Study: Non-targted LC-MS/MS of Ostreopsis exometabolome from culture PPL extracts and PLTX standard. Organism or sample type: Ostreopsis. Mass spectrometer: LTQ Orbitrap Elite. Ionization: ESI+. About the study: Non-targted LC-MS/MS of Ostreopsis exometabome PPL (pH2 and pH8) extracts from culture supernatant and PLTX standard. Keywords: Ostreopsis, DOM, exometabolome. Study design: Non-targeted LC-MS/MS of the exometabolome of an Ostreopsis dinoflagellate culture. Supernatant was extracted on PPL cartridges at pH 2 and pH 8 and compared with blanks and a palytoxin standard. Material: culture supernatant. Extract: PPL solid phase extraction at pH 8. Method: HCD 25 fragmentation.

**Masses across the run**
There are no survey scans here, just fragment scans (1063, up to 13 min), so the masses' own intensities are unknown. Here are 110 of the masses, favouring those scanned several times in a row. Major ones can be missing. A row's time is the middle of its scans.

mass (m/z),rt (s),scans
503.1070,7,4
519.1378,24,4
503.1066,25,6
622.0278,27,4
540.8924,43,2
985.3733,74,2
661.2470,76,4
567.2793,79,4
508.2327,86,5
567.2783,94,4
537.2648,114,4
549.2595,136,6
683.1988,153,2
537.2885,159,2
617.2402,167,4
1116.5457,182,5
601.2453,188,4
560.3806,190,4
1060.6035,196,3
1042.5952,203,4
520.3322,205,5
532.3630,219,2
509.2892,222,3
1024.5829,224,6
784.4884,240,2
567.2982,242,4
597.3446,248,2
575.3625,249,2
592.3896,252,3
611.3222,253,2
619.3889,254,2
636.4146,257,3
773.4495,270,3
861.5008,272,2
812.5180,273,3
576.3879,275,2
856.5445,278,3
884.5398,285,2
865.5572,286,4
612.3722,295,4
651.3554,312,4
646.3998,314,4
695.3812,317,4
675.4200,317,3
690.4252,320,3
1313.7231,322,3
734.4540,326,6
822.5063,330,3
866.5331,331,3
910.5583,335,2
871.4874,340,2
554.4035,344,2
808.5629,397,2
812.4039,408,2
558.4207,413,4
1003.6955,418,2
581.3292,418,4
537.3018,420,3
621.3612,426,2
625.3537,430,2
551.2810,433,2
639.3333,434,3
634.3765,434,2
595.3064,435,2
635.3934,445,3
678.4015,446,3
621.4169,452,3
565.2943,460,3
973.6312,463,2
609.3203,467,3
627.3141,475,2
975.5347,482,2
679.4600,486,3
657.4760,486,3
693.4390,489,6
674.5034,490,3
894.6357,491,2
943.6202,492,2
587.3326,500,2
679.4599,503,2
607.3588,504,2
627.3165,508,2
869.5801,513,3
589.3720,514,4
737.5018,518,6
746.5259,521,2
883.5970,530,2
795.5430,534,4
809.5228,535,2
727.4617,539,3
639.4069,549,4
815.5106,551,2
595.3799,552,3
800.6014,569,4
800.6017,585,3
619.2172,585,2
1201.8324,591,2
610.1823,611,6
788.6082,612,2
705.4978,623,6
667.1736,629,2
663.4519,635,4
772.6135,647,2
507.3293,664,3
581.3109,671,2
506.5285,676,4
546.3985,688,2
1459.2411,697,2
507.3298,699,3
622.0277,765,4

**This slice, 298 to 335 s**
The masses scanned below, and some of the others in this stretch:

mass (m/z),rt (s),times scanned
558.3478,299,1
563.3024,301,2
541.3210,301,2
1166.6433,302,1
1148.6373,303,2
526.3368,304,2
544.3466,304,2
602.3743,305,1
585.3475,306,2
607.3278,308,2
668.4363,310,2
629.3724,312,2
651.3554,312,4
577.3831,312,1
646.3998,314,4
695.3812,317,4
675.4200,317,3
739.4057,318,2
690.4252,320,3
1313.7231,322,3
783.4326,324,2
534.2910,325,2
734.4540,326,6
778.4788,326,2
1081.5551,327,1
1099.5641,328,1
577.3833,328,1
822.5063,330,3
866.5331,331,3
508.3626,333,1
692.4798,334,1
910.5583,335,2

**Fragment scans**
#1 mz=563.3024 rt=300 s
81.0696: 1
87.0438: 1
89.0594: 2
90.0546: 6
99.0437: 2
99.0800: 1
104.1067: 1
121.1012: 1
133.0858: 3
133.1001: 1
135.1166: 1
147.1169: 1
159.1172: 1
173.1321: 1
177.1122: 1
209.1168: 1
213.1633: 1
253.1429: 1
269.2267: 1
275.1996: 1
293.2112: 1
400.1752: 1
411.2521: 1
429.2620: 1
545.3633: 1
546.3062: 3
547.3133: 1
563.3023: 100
Likely formula C25H48O12 ([M+Na]+, ion C25H48NaO12+). This ion alone may not settle the call. (p = 0.92).
Peaks: m/z 563.3023 C25H48NaO12+ precursor; m/z 293.2112 C18H29O3+; m/z 275.1996 C18H27O2+; m/z 269.2267 C20H29+; m/z 253.1429 C14H21O4+; m/z 213.1633 C16H21+; m/z 209.1168 C12H17O3+; m/z 177.1122 C8H17O4+; m/z 173.1321 C13H17+; m/z 159.1172 C12H15+; m/z 147.1169 C11H15+; m/z 135.1166 C10H15+; m/z 121.1012 C9H13+; m/z 99.0800 C6H11O+; m/z 99.0437 C5H7O2+; m/z 89.0594 C4H9O2+; m/z 87.0438 C4H7O2+; m/z 81.0696 C6H9+

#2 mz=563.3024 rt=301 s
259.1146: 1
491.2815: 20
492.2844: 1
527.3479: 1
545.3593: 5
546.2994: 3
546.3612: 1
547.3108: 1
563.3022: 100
Likely formula C25H48O12 ([M+Na]+, ion C25H48NaO12+). This ion alone may not settle the call. (p = 0.89).
Peaks: m/z 563.3022 C25H48NaO12+ precursor; m/z 491.2815 C22H44NaO10+ (loss of C3H4O2); m/z 259.1146 C10H20NaO6+

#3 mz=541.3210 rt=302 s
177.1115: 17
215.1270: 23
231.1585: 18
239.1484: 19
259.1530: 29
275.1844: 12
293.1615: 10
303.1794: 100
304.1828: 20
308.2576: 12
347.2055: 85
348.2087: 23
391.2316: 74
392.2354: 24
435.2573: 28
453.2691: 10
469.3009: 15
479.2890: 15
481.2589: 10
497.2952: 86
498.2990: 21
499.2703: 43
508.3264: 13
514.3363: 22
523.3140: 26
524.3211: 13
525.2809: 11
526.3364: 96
Elutes with scan 1, and together they fit one molecule, C25H48O12, as [M+Na]+ there and [M+H]+ here. The ion is then C25H49O12+.
Peaks: m/z 497.2952 C23H45O11+ (loss of C2H4O); m/z 469.3009 C22H45O10+ (loss of C3H4O2); m/z 453.2691 C21H41O10+ (loss of C4H8O2); m/z 435.2573 C21H39O9+ (loss of C4H10O3); m/z 391.2316 C19H35O8+ (loss of C6H14O4); m/z 347.2055 C17H31O7+ (loss of C8H18O5); m/z 303.1794 C15H27O6+; m/z 275.1844 C14H27O5+; m/z 259.1530 C13H23O5+; m/z 239.1484 C10H23O6+; m/z 231.1585 C12H23O4+; m/z 215.1270 C11H19O4+; m/z 177.1115 C8H17O4+

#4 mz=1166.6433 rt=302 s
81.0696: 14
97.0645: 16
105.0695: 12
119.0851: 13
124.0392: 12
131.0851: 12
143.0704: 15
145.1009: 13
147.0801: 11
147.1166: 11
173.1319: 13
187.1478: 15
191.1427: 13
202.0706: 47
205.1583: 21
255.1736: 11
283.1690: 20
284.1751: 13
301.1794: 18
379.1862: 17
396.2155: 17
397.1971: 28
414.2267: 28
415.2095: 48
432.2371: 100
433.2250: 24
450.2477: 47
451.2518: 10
Fragments with one fitting formula: 173.1319 C13H17+, 147.1166 C11H15+, 145.1009 C11H13+, 143.0704 C7H11O3+, 131.0851 C10H11+, 124.0392 C6H6NO2+, 119.0851 C9H11+, 105.0695 C8H9+, 81.0696 C6H9+.

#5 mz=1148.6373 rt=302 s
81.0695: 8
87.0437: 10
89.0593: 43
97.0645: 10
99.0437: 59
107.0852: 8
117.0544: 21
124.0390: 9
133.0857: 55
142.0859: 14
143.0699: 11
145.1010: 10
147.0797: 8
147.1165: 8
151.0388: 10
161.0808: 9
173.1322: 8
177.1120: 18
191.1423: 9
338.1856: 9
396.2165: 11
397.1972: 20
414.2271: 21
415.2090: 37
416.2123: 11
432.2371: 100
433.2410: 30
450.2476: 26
Fragments with one fitting formula: 173.1322 C13H17+, 147.1165 C11H15+, 145.1010 C11H13+, 143.0699 C7H11O3+, 124.0390 C6H6NO2+, 117.0544 C5H9O3+, 107.0852 C8H11+, 89.0593 C4H9O2+, 87.0437 C4H7O2+, 81.0695 C6H9+. Commonly read as 89.0593 (polyethylene glycol unit), though other structures fit.

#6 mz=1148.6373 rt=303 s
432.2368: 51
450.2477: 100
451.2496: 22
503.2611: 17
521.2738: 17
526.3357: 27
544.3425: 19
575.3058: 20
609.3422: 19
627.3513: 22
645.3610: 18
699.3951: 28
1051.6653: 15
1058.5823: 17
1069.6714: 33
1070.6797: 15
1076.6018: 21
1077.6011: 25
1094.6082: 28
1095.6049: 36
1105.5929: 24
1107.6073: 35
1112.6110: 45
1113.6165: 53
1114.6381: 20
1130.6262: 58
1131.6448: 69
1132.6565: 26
Precursor loses H2O to 1130.6262, 2 H2O to 1112.6110, 3 H2O to 1094.6082.

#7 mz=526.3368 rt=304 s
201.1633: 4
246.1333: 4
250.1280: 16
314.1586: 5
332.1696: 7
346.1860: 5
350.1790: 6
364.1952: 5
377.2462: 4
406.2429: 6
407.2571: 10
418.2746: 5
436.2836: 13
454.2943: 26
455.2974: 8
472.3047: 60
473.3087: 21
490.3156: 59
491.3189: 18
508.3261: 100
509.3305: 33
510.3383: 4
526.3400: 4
Likely formula C28H47NO8 ([M+H]+, ion C28H48NO8+). (p = 0.77).
Peaks: m/z 526.3400 C28H48NO8+ precursor; m/z 508.3261 C28H46NO7+ (loss of H2O); m/z 490.3156 C28H44NO6+ (loss of 2 H2O); m/z 472.3047 C28H42NO5+ (loss of 3 H2O); m/z 454.2943 C28H40NO4+; m/z 436.2836 C28H38NO3+; m/z 407.2571 C27H35O3+; m/z 406.2429 C19H36NO8+ (loss of C9H12); m/z 377.2462 C26H33O2+; m/z 364.1952 C16H30NO8+ (loss of C12H18); m/z 350.1790 C15H28NO8+ (loss of C13H20); m/z 346.1860 C16H28NO7+ (loss of C12H20O); m/z 332.1696 C15H26NO7+ (loss of C13H22O); m/z 314.1586 C15H24NO6+; m/z 250.1280 C10H20NO6+; m/z 246.1333 C11H20NO5+; m/z 201.1633 C15H21+

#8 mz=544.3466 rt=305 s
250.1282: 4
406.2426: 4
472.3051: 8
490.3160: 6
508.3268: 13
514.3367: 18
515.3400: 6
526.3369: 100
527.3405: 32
Tentative composition C28H50NO9+. (p = 0.51).
Peaks: m/z 526.3369 C28H48NO8+ (loss of H2O); m/z 514.3367 C27H48NO8+ (loss of CH2O); m/z 508.3268 C28H46NO7+ (loss of 2 H2O); m/z 490.3160 C28H44NO6+ (loss of 3 H2O); m/z 472.3051 C28H42NO5+; m/z 406.2426 C19H36NO8+ (loss of C9H14O); m/z 250.1282 C10H20NO6+

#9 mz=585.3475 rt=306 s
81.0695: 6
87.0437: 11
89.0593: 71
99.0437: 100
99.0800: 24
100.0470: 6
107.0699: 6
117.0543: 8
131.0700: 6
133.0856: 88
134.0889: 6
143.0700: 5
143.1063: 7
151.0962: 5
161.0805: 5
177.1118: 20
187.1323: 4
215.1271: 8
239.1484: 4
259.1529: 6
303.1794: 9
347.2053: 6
Likely formula C27H52O13 ([M+H]+, ion C27H53O13+). (p = 0.79).
Peaks: m/z 347.2053 C17H31O7+; m/z 303.1794 C15H27O6+; m/z 259.1529 C13H23O5+; m/z 239.1484 C10H23O6+; m/z 215.1271 C11H19O4+; m/z 187.1323 C10H19O3+; m/z 177.1118 C8H17O4+; m/z 161.0805 C7H13O4+; m/z 151.0962 C6H15O4+; m/z 143.1063 C8H15O2+; m/z 143.0700 C7H11O3+; m/z 131.0700 C6H11O3+; m/z 117.0543 C5H9O3+; m/z 107.0699 C4H11O3+; m/z 99.0800 C6H11O+; m/z 99.0437 C5H7O2+; m/z 89.0593 C4H9O2+; m/z 87.0437 C4H7O2+; m/z 81.0695 C6H9+

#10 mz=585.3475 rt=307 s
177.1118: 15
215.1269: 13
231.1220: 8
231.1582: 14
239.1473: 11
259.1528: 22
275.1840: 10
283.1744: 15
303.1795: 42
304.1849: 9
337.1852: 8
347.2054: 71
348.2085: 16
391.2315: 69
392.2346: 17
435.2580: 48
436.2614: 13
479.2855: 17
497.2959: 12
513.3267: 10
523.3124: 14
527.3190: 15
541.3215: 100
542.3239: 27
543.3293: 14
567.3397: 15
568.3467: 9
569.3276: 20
Likely formula C27H52O13 ([M+H]+, ion C27H53O13+). A better scan would help confirm this. (p = 0.73).
Peaks: m/z 541.3215 C25H49O12+ (loss of C2H4O); m/z 523.3124 C25H47O11+ (loss of C2H6O2); m/z 513.3267 C24H49O11+ (loss of C3H4O2); m/z 497.2959 C23H45O11+ (loss of C4H8O2); m/z 479.2855 C23H43O10+ (loss of C4H10O3); m/z 435.2580 C21H39O9+ (loss of C6H14O4); m/z 391.2315 C19H35O8+ (loss of C8H18O5); m/z 347.2054 C17H31O7+; m/z 337.1852 C15H29O8+; m/z 303.1795 C15H27O6+; m/z 283.1744 C12H27O7+; m/z 275.1840 C14H27O5+; m/z 259.1528 C13H23O5+; m/z 239.1473 C10H23O6+; m/z 231.1582 C12H23O4+; m/z 231.1220 C11H19O5+; m/z 215.1269 C11H19O4+; m/z 177.1118 C8H17O4+

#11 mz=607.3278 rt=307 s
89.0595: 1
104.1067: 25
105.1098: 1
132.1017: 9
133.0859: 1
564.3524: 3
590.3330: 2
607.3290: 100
Elutes with scan 9, and the two masses fit one molecule, C27H52O13, as [M+H]+ there and [M+Na]+ here. That would make the ion C27H52NaO13+.

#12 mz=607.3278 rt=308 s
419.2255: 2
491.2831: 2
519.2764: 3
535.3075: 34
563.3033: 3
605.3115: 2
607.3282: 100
Comes out with scan 9, and together they fit one molecule, C27H52O13, as [M+H]+ there and [M+Na]+ here. So this ion is probably C27H52NaO13+.
Peaks: m/z 607.3282 C27H52NaO13+ precursor; m/z 535.3075 C24H48NaO11+ (loss of C3H4O2)

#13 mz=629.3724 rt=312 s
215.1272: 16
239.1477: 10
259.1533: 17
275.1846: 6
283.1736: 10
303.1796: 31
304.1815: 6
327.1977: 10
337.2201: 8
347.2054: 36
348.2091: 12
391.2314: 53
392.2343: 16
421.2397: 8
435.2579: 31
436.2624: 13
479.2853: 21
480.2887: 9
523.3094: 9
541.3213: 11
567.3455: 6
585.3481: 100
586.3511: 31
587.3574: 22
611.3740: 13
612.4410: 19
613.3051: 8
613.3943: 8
Tentative composition C29H57O14+. This ion alone may not settle the call. (p = 0.52).
Peaks: m/z 585.3481 C27H53O13+ (loss of C2H4O); m/z 541.3213 C25H49O12+ (loss of C4H8O2); m/z 523.3094 C25H47O11+ (loss of C4H10O3); m/z 479.2853 C23H43O10+ (loss of C6H14O4); m/z 435.2579 C21H39O9+ (loss of C8H18O5); m/z 391.2314 C19H35O8+; m/z 347.2054 C17H31O7+; m/z 337.2201 C16H33O7+; m/z 303.1796 C15H27O6+; m/z 283.1736 C12H27O7+; m/z 275.1846 C14H27O5+; m/z 259.1533 C13H23O5+; m/z 239.1477 C10H23O6+; m/z 215.1272 C11H19O4+

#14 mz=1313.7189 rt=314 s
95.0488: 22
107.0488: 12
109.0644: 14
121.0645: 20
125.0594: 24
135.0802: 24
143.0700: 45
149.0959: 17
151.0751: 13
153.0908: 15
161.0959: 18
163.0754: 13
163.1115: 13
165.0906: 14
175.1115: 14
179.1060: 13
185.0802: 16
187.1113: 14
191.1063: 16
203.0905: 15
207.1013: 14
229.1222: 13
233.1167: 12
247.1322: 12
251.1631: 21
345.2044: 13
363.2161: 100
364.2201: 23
Fragments with one fitting formula: 163.1115 C11H15O+, 149.0959 C10H13O+, 143.0700 C7H11O3+, 135.0802 C9H11O+.

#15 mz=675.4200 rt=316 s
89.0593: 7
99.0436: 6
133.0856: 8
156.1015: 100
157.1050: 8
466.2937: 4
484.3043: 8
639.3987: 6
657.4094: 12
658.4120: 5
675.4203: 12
Precursor loses H2O to 657.4094. Fragments with one fitting formula: 89.0593 C4H9O2+.

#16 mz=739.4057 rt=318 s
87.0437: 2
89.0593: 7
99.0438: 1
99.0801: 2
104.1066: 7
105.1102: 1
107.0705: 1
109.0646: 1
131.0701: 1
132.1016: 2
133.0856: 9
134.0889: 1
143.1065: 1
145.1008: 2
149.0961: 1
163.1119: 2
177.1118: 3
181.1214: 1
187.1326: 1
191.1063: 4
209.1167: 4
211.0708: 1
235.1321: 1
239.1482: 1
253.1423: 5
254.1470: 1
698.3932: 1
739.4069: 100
Likely formula C33H64O16 ([M+Na]+, ion C33H64NaO16+). This ion alone may not settle the call. (p = 0.83).
Peaks: m/z 739.4069 C33H64NaO16+ precursor; m/z 253.1423 C14H21O4+; m/z 239.1482 C10H23O6+; m/z 235.1321 C14H19O3+; m/z 209.1167 C12H17O3+; m/z 191.1063 C12H15O2+; m/z 187.1326 C10H19O3+; m/z 181.1214 C11H17O2+; m/z 177.1118 C8H17O4+; m/z 163.1119 C11H15O+; m/z 149.0961 C10H13O+; m/z 145.1008 C11H13+; m/z 143.1065 C8H15O2+; m/z 131.0701 C6H11O3+; m/z 109.0646 C7H9O+; m/z 107.0705 C4H11O3+; m/z 99.0801 C6H11O+; m/z 99.0438 C5H7O2+; m/z 89.0593 C4H9O2+; m/z 87.0437 C4H7O2+

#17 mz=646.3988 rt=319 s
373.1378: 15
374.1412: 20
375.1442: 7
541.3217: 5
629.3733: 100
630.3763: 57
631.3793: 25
Likely formula C29H56O14 ([M+NH4]+, ion C29H60NO14+). A better scan would help confirm this. (p = 0.71).
Possible structures for C29H56O14 [M+NH4]+ (probability): C#CCOCCOCCOCCOCCOCCOCCOCCOCCOCCOCCOCCOCCOCCO, p=0.13; something else, p=0.87
Peaks: m/z 629.3733 C29H57O14+ (loss of NH3); m/z 541.3217 C25H49O12+ (loss of C4H11NO2)

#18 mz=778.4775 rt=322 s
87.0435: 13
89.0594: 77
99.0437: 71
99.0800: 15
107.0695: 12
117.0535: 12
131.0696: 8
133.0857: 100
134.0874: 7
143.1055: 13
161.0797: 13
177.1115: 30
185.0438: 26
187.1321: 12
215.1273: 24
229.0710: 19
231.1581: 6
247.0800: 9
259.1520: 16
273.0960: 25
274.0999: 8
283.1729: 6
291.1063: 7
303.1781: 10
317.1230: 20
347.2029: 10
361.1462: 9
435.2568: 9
Likely formula C35H68O17 ([M+NH4]+, ion C35H72NO17+). A better scan would help confirm this. (p = 0.83).
Possible structures for C35H68O17 [M+NH4]+ (probability): C#CCOCCOCCOCCOCCOCCOCCOCCOCCOCCOCCOCCOCCOCCOCCOCCOCCO, p=0.13; something else, p=0.87
Peaks: m/z 317.1230 C14H21O8+; m/z 303.1781 C15H27O6+; m/z 291.1063 C12H19O8+; m/z 273.0960 C12H17O7+; m/z 247.0800 C10H15O7+; m/z 231.1581 C12H23O4+; m/z 229.0710 C10H13O6+; m/z 215.1273 C11H19O4+; m/z 187.1321 C10H19O3+; m/z 185.0438 C8H9O5+; m/z 177.1115 C8H17O4+; m/z 161.0797 C7H13O4+; m/z 143.1055 C8H15O2+; m/z 131.0696 C6H11O3+; m/z 117.0535 C5H9O3+; m/z 107.0695 C4H11O3+; m/z 99.0800 C6H11O+; m/z 99.0437 C5H7O2+; m/z 89.0594 C4H9O2+; m/z 87.0435 C4H7O2+

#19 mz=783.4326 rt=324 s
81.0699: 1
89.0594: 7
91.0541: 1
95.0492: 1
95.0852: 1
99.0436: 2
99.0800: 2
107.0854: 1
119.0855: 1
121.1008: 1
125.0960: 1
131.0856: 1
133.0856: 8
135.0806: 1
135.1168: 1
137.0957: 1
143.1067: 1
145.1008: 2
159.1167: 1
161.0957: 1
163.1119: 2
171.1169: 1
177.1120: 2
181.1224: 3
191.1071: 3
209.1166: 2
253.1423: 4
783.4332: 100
Appears at about the same time as scan 18, and the two masses fit one molecule, C35H68O17, as [M+NH4]+ there and [M+Na]+ here. Going by this scan only: Fragments with one fitting formula: 171.1169 C13H15+, 163.1119 C11H15O+, 159.1167 C12H15+, 145.1008 C11H13+, 143.1067 C8H15O2+, 135.1168 C10H15+, 135.0806 C9H11O+, 131.0856 C10H11+, 125.0960 C8H13O+, 121.1008 C9H13+, 119.0855 C9H11+, 107.0854 C8H11+, 95.0852 C7H11+, 95.0492 C6H7O+, 91.0541 C7H7+, 89.0594 C4H9O2+, 81.0699 C6H9+. Commonly read as 89.0594 (polyethylene glycol unit), though other structures fit.

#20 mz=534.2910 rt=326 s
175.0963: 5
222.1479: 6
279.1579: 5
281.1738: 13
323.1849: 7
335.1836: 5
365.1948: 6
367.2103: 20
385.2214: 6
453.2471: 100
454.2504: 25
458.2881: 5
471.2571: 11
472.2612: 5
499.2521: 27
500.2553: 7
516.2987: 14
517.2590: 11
Tentative composition C25H44NO11+. (p = 0.51).
Peaks: m/z 499.2521 C25H39O10+ (loss of H2O + NH3); m/z 471.2571 C24H39O9+ (loss of CH5NO2); m/z 453.2471 C24H37O8+; m/z 385.2214 C20H33O7+ (loss of C5H11NO4); m/z 367.2103 C20H31O6+ (loss of C5H13NO5); m/z 323.1849 C18H27O5+; m/z 281.1738 C16H25O4+; m/z 279.1579 C16H23O4+; m/z 222.1479 C13H20NO2+; m/z 175.0963 C8H15O4+

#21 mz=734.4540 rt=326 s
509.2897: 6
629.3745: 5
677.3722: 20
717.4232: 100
Likely formula C33H64O16 ([M+NH4]+, ion C33H68NO16+). A better scan would help confirm this. (p = 0.90).
Peaks: m/z 717.4232 C33H65O16+ (loss of NH3); m/z 629.3745 C29H57O14+ (loss of C4H11NO2)

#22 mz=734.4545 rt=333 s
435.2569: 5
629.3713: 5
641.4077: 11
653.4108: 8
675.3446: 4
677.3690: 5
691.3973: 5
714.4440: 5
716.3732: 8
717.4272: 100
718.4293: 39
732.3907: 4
Likely formula C33H64O16 ([M+NH4]+, ion C33H68NO16+). A better scan would help confirm this. (p = 0.90).
Peaks: m/z 717.4272 C33H65O16+ (loss of NH3); m/z 653.4108 C32H61O13+; m/z 641.4077 C31H61O13+ (loss of C2H7NO3); m/z 629.3713 C29H57O14+ (loss of C4H11NO2)

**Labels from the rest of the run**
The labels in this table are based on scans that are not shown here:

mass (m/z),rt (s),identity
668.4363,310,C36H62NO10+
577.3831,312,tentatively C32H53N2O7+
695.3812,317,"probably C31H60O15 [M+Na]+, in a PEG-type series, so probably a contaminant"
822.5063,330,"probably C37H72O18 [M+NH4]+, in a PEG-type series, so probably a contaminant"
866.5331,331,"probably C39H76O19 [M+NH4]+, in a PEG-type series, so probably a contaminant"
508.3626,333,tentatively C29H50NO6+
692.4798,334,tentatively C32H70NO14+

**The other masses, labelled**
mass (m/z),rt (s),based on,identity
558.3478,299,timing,probably [M+NH4]+ of the molecule that gives 541.3210 (C25H48O12)
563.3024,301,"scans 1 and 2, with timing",probably [M+Na]+ of the molecule that gives 541.3210 (C25H48O12)
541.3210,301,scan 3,probably C25H48O12 [M+H]+
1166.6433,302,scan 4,unlabelled
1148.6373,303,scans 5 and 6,unlabelled
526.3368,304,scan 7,probably C28H47NO8 [M+H]+
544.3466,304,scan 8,tentatively C28H50NO9+
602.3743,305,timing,probably [M+NH4]+ of the molecule that gives 585.3475 (C27H52O13)
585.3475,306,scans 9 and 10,probably C27H52O13 [M+H]+
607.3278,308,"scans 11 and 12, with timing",probably [M+Na]+ of the molecule that gives 585.3475 (C27H52O13)
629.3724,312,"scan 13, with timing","probably [M+H]+ of the molecule that gives 646.3998 (C29H56O14), in a PEG-type series, so probably a contaminant"
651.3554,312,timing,"probably [M+Na]+ of the molecule that gives 646.3998 (C29H56O14), in a PEG-type series, so probably a contaminant"
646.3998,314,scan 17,"probably C29H56O14 [M+NH4]+, in a PEG-type series, so probably a contaminant"
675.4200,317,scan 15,unlabelled
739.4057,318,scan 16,"probably C33H64O16 [M+Na]+, in a PEG-type series, so probably a contaminant"
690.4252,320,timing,"probably [M+NH4]+ of the molecule that gives 695.3812 (C31H60O15), in a PEG-type series, so probably a contaminant"
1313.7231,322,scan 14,unlabelled
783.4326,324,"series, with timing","probably [M+Na]+ of the molecule that gives 778.4788 (C35H68O17), in a PEG-type series, so probably a contaminant"
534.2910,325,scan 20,tentatively C25H44NO11+
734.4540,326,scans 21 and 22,"probably C33H64O16 [M+NH4]+, in a PEG-type series, so probably a contaminant"
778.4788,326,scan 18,"probably C35H68O17 [M+NH4]+, in a PEG-type series, so probably a contaminant"
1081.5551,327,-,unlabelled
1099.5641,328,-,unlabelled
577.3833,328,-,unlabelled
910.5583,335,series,"likely an ethoxylated polymer, one of a series with steps of C2H4O"

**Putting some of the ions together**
- At 301 s, 3 masses probably come from one molecule, C25H48O12: 541.3210 [M+H]+, 563.3024 [M+Na]+ and 558.3478 [M+NH4]+.
- At 306 s, 3 masses probably come from one molecule, C27H52O13: 585.3475 [M+H]+, 607.3278 [M+Na]+ and 602.3743 [M+NH4]+.
- At 314 s, 3 masses probably come from one molecule, C29H56O14, in a PEG-type series, so probably a contaminant: 646.3998 [M+NH4]+, 629.3724 [M+H]+ and 651.3554 [M+Na]+.
- At 317 s, 2 masses probably come from one molecule, C31H60O15, in a PEG-type series, so probably a contaminant: 695.3812 [M+Na]+ and 690.4252 [M+NH4]+.
- At 326 s, 2 masses probably come from one molecule, C35H68O17, in a PEG-type series, so probably a contaminant: 778.4788 [M+NH4]+ and 783.4326 [M+Na]+.